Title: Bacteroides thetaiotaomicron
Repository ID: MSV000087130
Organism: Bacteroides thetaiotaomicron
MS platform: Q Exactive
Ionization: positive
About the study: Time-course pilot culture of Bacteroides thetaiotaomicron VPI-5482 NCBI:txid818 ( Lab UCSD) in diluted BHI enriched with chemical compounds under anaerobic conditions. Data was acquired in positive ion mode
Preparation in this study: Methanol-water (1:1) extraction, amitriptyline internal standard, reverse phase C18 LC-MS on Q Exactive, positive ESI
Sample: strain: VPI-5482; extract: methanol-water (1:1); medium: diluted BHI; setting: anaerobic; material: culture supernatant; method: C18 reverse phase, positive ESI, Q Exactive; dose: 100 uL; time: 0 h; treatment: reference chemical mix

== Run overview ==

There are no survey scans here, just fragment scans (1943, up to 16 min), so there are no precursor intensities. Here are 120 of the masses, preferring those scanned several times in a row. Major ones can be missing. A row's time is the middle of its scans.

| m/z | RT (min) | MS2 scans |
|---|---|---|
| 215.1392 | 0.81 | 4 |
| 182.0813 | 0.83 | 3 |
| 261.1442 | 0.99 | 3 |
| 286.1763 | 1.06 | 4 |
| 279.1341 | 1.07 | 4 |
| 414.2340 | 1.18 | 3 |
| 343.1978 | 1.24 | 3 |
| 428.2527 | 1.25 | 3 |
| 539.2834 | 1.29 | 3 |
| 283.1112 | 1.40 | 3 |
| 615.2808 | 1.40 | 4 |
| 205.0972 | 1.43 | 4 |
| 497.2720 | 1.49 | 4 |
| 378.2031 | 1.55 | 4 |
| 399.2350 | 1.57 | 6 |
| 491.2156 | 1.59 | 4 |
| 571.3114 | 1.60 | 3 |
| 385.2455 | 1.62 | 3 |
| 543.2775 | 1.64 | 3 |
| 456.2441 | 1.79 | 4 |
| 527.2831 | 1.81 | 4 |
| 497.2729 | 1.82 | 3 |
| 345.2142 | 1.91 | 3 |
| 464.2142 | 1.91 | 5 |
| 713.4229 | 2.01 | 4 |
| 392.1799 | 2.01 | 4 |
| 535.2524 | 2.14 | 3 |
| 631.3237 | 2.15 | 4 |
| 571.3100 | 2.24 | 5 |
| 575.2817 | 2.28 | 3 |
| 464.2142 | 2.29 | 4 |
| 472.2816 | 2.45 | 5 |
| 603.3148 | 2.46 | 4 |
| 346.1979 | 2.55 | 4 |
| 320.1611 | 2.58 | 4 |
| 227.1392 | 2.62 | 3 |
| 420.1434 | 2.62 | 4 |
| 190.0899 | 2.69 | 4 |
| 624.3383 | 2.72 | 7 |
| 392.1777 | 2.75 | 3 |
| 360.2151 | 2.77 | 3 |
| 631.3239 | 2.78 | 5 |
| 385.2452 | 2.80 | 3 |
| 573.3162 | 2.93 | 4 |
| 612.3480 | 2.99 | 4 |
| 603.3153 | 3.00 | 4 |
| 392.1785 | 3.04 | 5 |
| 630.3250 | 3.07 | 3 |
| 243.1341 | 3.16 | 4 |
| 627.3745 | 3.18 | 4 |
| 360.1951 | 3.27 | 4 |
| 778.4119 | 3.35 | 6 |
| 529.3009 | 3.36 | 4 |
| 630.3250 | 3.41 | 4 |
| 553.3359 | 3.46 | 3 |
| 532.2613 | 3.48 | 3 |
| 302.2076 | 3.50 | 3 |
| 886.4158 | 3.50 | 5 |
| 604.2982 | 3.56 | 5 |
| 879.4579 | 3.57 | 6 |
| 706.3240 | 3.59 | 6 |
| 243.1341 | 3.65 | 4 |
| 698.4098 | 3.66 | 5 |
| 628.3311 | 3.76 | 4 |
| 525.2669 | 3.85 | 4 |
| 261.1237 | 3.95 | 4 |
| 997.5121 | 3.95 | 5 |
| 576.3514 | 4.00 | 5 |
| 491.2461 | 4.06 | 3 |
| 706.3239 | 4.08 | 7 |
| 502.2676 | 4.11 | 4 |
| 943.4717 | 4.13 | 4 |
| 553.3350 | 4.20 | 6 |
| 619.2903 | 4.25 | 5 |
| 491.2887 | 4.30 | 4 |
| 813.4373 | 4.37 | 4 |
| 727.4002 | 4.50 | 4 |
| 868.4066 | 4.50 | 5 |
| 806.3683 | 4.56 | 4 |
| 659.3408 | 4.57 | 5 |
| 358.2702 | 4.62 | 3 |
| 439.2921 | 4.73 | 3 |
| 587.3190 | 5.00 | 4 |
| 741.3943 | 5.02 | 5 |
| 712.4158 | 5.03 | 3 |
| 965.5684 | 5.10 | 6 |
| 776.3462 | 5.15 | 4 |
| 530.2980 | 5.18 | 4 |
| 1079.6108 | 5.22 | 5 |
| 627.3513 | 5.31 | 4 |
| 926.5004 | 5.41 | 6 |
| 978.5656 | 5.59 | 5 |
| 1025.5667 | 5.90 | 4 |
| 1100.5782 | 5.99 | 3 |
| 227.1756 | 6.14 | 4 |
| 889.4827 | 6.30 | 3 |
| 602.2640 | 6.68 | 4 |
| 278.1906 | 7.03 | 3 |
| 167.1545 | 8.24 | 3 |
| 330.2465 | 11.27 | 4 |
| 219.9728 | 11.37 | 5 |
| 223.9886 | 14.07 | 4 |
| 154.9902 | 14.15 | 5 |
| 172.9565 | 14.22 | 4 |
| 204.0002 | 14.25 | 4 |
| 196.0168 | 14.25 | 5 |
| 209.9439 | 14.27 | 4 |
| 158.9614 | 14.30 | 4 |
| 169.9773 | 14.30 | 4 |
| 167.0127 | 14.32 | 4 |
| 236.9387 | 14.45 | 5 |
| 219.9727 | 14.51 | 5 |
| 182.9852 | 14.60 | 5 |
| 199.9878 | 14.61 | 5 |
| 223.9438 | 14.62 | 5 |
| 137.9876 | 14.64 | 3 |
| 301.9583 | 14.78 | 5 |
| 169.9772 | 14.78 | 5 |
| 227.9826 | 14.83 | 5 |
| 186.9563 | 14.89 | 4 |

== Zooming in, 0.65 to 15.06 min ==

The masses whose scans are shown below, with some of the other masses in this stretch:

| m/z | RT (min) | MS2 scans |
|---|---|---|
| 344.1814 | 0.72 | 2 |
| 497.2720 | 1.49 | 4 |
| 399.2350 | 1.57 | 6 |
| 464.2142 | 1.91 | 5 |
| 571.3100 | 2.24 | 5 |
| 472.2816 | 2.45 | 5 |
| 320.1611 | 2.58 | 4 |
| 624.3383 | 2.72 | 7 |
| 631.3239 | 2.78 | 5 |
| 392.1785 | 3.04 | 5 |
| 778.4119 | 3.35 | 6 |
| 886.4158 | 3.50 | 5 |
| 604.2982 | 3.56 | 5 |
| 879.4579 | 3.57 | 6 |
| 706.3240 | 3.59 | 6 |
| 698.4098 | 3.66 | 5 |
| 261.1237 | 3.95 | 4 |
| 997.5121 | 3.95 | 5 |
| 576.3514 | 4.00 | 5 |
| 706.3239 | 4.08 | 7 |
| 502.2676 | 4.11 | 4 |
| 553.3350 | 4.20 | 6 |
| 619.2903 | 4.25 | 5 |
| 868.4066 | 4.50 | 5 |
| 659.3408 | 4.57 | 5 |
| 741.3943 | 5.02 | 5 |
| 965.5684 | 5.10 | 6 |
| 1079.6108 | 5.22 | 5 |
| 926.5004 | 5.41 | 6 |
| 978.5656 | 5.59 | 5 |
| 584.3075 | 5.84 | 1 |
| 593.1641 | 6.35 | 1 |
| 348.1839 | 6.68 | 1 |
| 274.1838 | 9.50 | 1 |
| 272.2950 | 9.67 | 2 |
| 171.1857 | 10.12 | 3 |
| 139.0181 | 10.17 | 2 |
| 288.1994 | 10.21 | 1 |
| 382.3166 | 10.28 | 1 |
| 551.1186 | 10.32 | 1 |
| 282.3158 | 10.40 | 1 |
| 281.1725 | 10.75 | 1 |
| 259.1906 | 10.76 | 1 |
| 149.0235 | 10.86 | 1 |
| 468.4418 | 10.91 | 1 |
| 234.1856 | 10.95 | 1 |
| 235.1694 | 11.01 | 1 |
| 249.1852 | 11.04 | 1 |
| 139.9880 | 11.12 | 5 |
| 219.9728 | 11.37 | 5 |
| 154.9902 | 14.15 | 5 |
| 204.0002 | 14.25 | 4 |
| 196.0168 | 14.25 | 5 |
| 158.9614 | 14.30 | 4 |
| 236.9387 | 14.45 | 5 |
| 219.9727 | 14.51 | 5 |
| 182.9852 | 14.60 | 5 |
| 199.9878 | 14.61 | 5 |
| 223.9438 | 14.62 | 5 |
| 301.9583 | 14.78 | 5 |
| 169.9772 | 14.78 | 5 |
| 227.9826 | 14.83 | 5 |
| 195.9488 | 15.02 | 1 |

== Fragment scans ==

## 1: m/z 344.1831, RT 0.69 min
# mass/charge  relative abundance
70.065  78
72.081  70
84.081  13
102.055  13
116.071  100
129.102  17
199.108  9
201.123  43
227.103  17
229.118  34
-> C15H26N3O6+; most likely C15H25N3O6 as [M+H]+. No structure assigned.
Peak assignments: 229.118: C10H17N2O4+; 227.103: C10H15N2O4+; 201.123: C9H17N2O3+; 199.108: C9H15N2O3+; 129.102: C6H13N2O+; 116.071: C5H10NO2+; 102.055: C4H8NO2+; 84.081: C5H10N+; 72.081: C4H10N+; 70.065: C4H8N+

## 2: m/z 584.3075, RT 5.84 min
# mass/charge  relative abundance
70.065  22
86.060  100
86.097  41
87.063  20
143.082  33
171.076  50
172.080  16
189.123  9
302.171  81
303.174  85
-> Low-mass fragments fit 171.076 C7H11N2O3+, 143.082 C6H11N2O2+, 86.097 C5H12N+, 86.060 C4H8NO+, 70.065 C4H8N+. Often a marker: 86.097 (leucine or isoleucine immonium), 70.065 (proline immonium); isomers are possible.

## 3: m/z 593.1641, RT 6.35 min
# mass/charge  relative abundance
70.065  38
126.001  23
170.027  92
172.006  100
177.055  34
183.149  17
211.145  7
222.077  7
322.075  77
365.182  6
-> Low-mass fragments fit 70.065 C4H8N+. Often a marker: 70.065 (proline immonium); isomers are possible.

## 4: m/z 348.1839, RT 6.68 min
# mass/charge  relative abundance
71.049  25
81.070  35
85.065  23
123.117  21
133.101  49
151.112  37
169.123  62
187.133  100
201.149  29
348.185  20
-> Ion formula probably C16H30NO5S+.
Peak assignments: 348.185: C16H30NO5S+ precursor; 201.149: C11H21O3+; 187.133: C10H19O3+; 169.123: C10H17O2+; 151.112: C10H15O+; 133.101: C10H13+; 123.117: C9H15+; 85.065: C5H9O+; 81.070: C6H9+; 71.049: C4H7O+

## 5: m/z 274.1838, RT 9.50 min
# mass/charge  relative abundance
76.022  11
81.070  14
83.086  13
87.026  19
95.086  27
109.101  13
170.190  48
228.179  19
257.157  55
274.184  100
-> [M+H]+ of C14H27NO2S; a weak lead is 2-decyl-1,3-thiazolidine-4-carboxylic acid, CCCCCCCCCCC1NC(C(=O)O)CS1 or something close to it. Likely class: Carboxylic acids and derivatives.
Peak assignments: 274.184: C14H28NO2S+ precursor; 257.157: C14H25O2S+ loss of NH3; 228.179: C13H26NS+ loss of CH2O2; 170.190: C11H24N+; 109.101: C8H13+; 95.086: C7H11+; 87.026: C4H7S+; 83.086: C6H11+; 81.070: C6H9+; 76.022: C2H6NS+

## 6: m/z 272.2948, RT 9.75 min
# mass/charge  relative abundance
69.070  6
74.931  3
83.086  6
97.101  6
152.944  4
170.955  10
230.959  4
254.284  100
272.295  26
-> A weak lead: SPB 17:0;O, C17H37NO, [M+H]+.
Peak assignments: 272.295: C17H38NO+ precursor; 254.284: C17H36N+ loss of H2O; 97.101: C7H13+; 83.086: C6H11+; 69.070: C5H9+

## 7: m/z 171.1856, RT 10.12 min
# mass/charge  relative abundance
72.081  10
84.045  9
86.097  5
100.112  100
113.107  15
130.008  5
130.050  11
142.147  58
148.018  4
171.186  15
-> C10H23N2+; most likely C10H22N2 as [M+H]+. No structure assigned.
Peak assignments: 171.186: C10H23N2+ precursor; 113.107: C6H13N2+ loss of C4H10; 100.112: C6H14N+ loss of C4H9N; 86.097: C5H12N+ loss of C5H11N; 72.081: C4H10N+ loss of C6H13N
Structure candidates for C10H22N2 [M+H]+, most likely first: N,N,N',N'-tetraethylethene-1,2-diamine, CCN(C=CN(CC)CC)CC (0.17); something else (0.83)

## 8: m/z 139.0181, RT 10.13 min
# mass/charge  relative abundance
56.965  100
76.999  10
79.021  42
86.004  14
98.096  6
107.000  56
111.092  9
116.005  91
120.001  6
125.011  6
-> Probably not a sample metabolite as such: calcium adduct ion, CaC4H7N2O+.

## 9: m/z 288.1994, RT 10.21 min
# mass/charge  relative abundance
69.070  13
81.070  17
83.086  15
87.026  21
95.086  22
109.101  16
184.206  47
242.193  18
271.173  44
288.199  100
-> [M+H]+ of C15H29NO2S; a weak lead is 2-undecyl-1,3-thiazolidine-4-carboxylic Acid, CCCCCCCCCCCC1NC(C(=O)O)CS1 or something close to it. Likely class: Carboxylic acids and derivatives.
Peak assignments: 288.199: C15H30NO2S+ precursor; 271.173: C15H27O2S+ loss of NH3; 242.193: C14H28NS+ loss of CH2O2; 184.206: C12H26N+; 109.101: C8H13+; 95.086: C7H11+; 87.026: C4H7S+; 83.086: C6H11+; 81.070: C6H9+; 69.070: C5H9+

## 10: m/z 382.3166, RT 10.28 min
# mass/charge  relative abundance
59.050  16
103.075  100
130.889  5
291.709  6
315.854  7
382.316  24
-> Low-mass fragments fit 103.075 C5H11O2+, 59.050 C3H7O+.

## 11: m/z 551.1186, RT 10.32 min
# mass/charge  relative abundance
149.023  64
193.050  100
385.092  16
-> Likely O=C(O)c1ccc(C(=O)OCCOC(=O)c2ccc(C(=O)OCCOC(=O)c3ccc(C(=O)O)cc3)cc2)cc1 (C28H22O12, [M+H]+). Likely class: Carboxylic acids and derivatives.
Peak assignments: 385.092: C20H17O8+; 193.050: C10H9O4+; 149.023: C8H5O3+
Structure candidates for C28H22O12 [M+H]+, most likely first: O=C(O)c1ccc(C(=O)OCCOC(=O)c2ccc(C(=O)OCCOC(=O)c3ccc(C(=O)O)cc3)cc2)cc1 (0.74); something else (0.26)

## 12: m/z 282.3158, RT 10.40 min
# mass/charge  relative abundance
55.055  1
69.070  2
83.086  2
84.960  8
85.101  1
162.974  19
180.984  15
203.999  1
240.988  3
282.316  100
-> Low-mass fragments fit 85.101 C6H13+, 83.086 C6H11+, 69.070 C5H9+, 55.055 C4H7+.

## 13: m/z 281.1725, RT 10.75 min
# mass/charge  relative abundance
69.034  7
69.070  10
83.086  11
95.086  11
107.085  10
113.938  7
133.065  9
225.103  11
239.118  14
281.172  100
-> Ion formula C14H26NaO4+; adduct and structure open. This ion alone may not settle the call.
Peak assignments: 281.172: C14H26NaO4+ precursor; 133.065: C9H9O+; 107.085: C8H11+; 95.086: C7H11+; 83.086: C6H11+; 69.070: C5H9+; 69.034: C4H5O+

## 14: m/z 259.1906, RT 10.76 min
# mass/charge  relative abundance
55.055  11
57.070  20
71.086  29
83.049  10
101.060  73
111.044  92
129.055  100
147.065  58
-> [M+H]+ of C14H26O4; probably Mono(2-ethylhexyl) adipate, CCCCC(CC)COC(=O)CCCCC(=O)O or a near isomer. Likely class: Fatty Acyls.
Peak assignments: 147.065: C6H11O4+; 129.055: C6H9O3+; 111.044: C6H7O2+; 101.060: C5H9O2+; 83.049: C5H7O+; 71.086: C5H11+; 57.070: C4H9+; 55.055: C4H7+
Structure candidates for C14H26O4 [M+H]+, most likely first: Mono(2-ethylhexyl) adipate, CCCCC(CC)COC(=O)CCCCC(=O)O (0.40); Diisobutyl adipate, CC(C)COC(=O)CCCCC(=O)OCC(C)C (0.04); something else (0.56)

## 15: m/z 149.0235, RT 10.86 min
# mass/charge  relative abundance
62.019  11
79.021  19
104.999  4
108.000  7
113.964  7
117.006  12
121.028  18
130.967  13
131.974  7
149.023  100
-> Ion formula C8H5O3+; adduct and structure open. This scan alone may not settle the call.

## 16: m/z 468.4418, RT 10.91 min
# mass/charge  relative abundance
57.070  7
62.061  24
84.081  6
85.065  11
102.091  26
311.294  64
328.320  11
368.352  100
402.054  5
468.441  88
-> [M+H]+ of C29H57NO3; probably CCCCCCCCCCCCCCCCCC(=O)OCCN1C(C)(C)CC(O)CC1(C)C or a near isomer. Likely class: Fatty Acyls.
Peak assignments: 468.441: C29H58NO3+ precursor; 368.352: C23H46NO2+; 328.320: C20H42NO2+; 311.294: C20H39O2+; 102.091: C5H12NO+; 85.065: C5H9O+; 84.081: C5H10N+; 62.061: C2H8NO+; 57.070: C4H9+

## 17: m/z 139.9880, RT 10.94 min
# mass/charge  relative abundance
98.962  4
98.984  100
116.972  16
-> Reads as inorganic or metal-containing ion.

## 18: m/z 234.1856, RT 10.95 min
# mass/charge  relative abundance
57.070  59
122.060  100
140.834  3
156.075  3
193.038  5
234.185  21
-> C15H24NO+; most likely C15H23NO as [M+H]+. No structure assigned.
Peak assignments: 234.185: C15H24NO+ precursor; 122.060: C7H8NO+; 57.070: C4H9+

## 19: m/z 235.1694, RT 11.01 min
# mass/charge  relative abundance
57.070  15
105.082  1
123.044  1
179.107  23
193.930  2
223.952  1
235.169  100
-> Likely 3,5-Ditert-butyl-4-hydroxybenzaldehyde, CC(C)(C)c1cc(C=O)cc(C(C)(C)C)c1O (C15H22O2, [M+H]+).
Peak assignments: 235.169: C15H23O2+ precursor; 179.107: C11H15O2+ loss of C4H8; 123.044: C7H7O2+; 57.070: C4H9+
Structure candidates for C15H22O2 [M+H]+, most likely first: 3,5-Ditert-butyl-4-hydroxybenzaldehyde, CC(C)(C)c1cc(C=O)cc(C(C)(C)C)c1O (0.88); 3,5-Di-tert-butylsalicylaldehyde, CC(C)(C)c1cc(C=O)c(O)c(C(C)(C)C)c1 (0.06); something else (0.06)

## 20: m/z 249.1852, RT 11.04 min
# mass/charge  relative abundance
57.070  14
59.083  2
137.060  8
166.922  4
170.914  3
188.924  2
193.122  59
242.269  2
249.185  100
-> Likely 3',5'-Bis(tert-butyl)-4'-hydroxyacetophenone, CC(=O)c1cc(C(C)(C)C)c(O)c(C(C)(C)C)c1 (C16H24O2, [M+H]+).
Peak assignments: 249.185: C16H25O2+ precursor; 193.122: C12H17O2+ loss of C4H8; 137.060: C8H9O2+; 57.070: C4H9+
Structure candidates for C16H24O2 [M+H]+, most likely first: 3',5'-Bis(tert-butyl)-4'-hydroxyacetophenone, CC(=O)c1cc(C(C)(C)C)c(O)c(C(C)(C)C)c1 (0.75); 1-(3,5-ditert-butyl-2-hydroxyphenyl)ethanone, CC(=O)c1cc(C(C)(C)C)cc(C(C)(C)C)c1O (0.03); 7-tert-butyl-2,2,8-trimethyl-3,4-dihydrochromen-6-ol, Cc1c2c(cc(O)c1C(C)(C)C)CCC(C)(C)O2 (0.03); something else (0.19)

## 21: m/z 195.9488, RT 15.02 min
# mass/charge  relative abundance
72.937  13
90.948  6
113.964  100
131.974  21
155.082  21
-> Reads as inorganic or metal-containing ion.

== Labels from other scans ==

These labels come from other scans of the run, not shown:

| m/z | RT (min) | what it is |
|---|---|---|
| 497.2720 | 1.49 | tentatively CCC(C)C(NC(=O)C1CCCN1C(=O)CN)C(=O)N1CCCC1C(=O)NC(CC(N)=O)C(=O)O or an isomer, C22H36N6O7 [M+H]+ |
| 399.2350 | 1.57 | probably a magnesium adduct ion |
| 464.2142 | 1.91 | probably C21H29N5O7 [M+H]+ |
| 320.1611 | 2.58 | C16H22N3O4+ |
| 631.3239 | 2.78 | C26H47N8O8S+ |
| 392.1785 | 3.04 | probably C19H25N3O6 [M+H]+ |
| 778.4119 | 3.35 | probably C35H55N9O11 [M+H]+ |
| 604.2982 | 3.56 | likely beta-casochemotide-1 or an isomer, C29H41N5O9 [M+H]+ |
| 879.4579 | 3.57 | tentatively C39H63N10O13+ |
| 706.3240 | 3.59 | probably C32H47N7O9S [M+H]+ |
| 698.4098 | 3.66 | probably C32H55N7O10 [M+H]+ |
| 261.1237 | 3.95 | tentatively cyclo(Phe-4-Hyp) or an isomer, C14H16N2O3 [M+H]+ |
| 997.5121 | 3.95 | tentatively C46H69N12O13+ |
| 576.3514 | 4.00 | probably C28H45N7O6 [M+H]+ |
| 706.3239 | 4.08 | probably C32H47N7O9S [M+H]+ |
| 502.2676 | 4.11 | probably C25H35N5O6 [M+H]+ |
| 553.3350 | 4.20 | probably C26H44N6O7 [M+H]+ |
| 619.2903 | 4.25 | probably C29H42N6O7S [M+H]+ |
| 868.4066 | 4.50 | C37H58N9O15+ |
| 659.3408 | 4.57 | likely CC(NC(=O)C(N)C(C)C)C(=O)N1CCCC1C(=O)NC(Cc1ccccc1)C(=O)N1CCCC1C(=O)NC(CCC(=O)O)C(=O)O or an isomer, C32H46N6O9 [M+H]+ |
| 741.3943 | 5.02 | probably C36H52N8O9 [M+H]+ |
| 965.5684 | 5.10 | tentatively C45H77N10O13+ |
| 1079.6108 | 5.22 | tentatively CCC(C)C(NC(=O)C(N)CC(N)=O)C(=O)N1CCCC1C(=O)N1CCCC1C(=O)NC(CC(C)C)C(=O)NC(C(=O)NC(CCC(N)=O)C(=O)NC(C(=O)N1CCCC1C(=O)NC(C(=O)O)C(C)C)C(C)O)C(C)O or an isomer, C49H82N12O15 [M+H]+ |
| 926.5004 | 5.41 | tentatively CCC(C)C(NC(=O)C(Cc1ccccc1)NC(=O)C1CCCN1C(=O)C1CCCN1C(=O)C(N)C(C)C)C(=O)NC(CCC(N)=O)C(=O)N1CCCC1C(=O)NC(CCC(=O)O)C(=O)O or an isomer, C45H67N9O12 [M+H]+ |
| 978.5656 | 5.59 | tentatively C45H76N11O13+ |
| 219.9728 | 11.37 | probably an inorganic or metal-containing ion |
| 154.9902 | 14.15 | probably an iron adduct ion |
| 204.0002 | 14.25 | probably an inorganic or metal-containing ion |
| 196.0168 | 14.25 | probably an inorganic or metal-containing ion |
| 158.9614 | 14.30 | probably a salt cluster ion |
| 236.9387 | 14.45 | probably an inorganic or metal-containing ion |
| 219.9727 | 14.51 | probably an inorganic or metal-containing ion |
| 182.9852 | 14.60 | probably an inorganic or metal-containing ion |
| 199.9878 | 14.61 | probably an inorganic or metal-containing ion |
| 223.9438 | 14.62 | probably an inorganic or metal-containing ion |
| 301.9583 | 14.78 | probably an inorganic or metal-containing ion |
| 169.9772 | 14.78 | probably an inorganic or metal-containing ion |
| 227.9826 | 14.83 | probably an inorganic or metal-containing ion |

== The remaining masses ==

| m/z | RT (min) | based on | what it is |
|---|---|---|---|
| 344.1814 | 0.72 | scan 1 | probably C15H25N3O6 [M+H]+ |
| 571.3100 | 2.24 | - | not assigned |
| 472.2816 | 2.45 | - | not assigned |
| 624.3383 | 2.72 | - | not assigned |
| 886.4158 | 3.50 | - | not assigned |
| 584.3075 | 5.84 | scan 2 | not assigned |
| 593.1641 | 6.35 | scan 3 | not assigned |
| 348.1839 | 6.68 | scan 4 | tentatively C16H30NO5S+ |
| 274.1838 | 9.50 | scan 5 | tentatively 2-decyl-1,3-thiazolidine-4-carboxylic acid or an isomer, C14H27NO2S [M+H]+ |
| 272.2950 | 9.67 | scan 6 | tentatively SPB 17:0;O, C17H37NO [M+H]+ |
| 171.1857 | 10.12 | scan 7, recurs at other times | probably C10H22N2 [M+H]+ (perhaps background, or a peak's tail) |
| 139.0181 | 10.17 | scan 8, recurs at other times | probably a calcium adduct ion (perhaps background, or a peak's tail) |
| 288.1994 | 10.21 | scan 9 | tentatively 2-undecyl-1,3-thiazolidine-4-carboxylic Acid or an isomer, C15H29NO2S [M+H]+ |
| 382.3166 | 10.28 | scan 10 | not assigned |
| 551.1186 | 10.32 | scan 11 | likely O=C(O)c1ccc(C(=O)OCCOC(=O)c2ccc(C(=O)OCCOC(=O)c3ccc(C(=O)O)cc3)cc2)cc1, C28H22O12 [M+H]+, usually a lab contaminant |
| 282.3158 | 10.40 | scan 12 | not assigned |
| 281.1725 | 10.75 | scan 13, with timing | probably [M+Na]+ of the molecule that gives 259.1906 (likely Mono(2-ethylhexyl) adipate or an isomer), usually a lab contaminant |
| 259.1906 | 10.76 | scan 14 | likely Mono(2-ethylhexyl) adipate or an isomer, C14H26O4 [M+H]+, usually a lab contaminant |
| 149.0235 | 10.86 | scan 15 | probably C8H5O3+ |
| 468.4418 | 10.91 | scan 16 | likely CCCCCCCCCCCCCCCCCC(=O)OCCN1C(C)(C)CC(O)CC1(C)C or an isomer, C29H57NO3 [M+H]+, usually a lab contaminant |
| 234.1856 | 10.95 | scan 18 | probably C15H23NO [M+H]+ |
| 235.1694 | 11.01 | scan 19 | likely 3,5-Ditert-butyl-4-hydroxybenzaldehyde, C15H22O2 [M+H]+, usually a lab contaminant |
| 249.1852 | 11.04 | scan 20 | likely 3',5'-Bis(tert-butyl)-4'-hydroxyacetophenone, C16H24O2 [M+H]+, usually a lab contaminant |
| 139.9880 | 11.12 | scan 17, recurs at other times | probably an inorganic or metal-containing ion (perhaps background, or a peak's tail) |
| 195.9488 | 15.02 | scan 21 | probably an inorganic or metal-containing ion |

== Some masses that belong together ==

- At 10.76 min, 2 masses probably come from one molecule, likely Mono(2-ethylhexyl) adipate or an isomer (C14H26O4), usually a lab contaminant: 259.1906 [M+H]+ and 281.1725 [M+Na]+.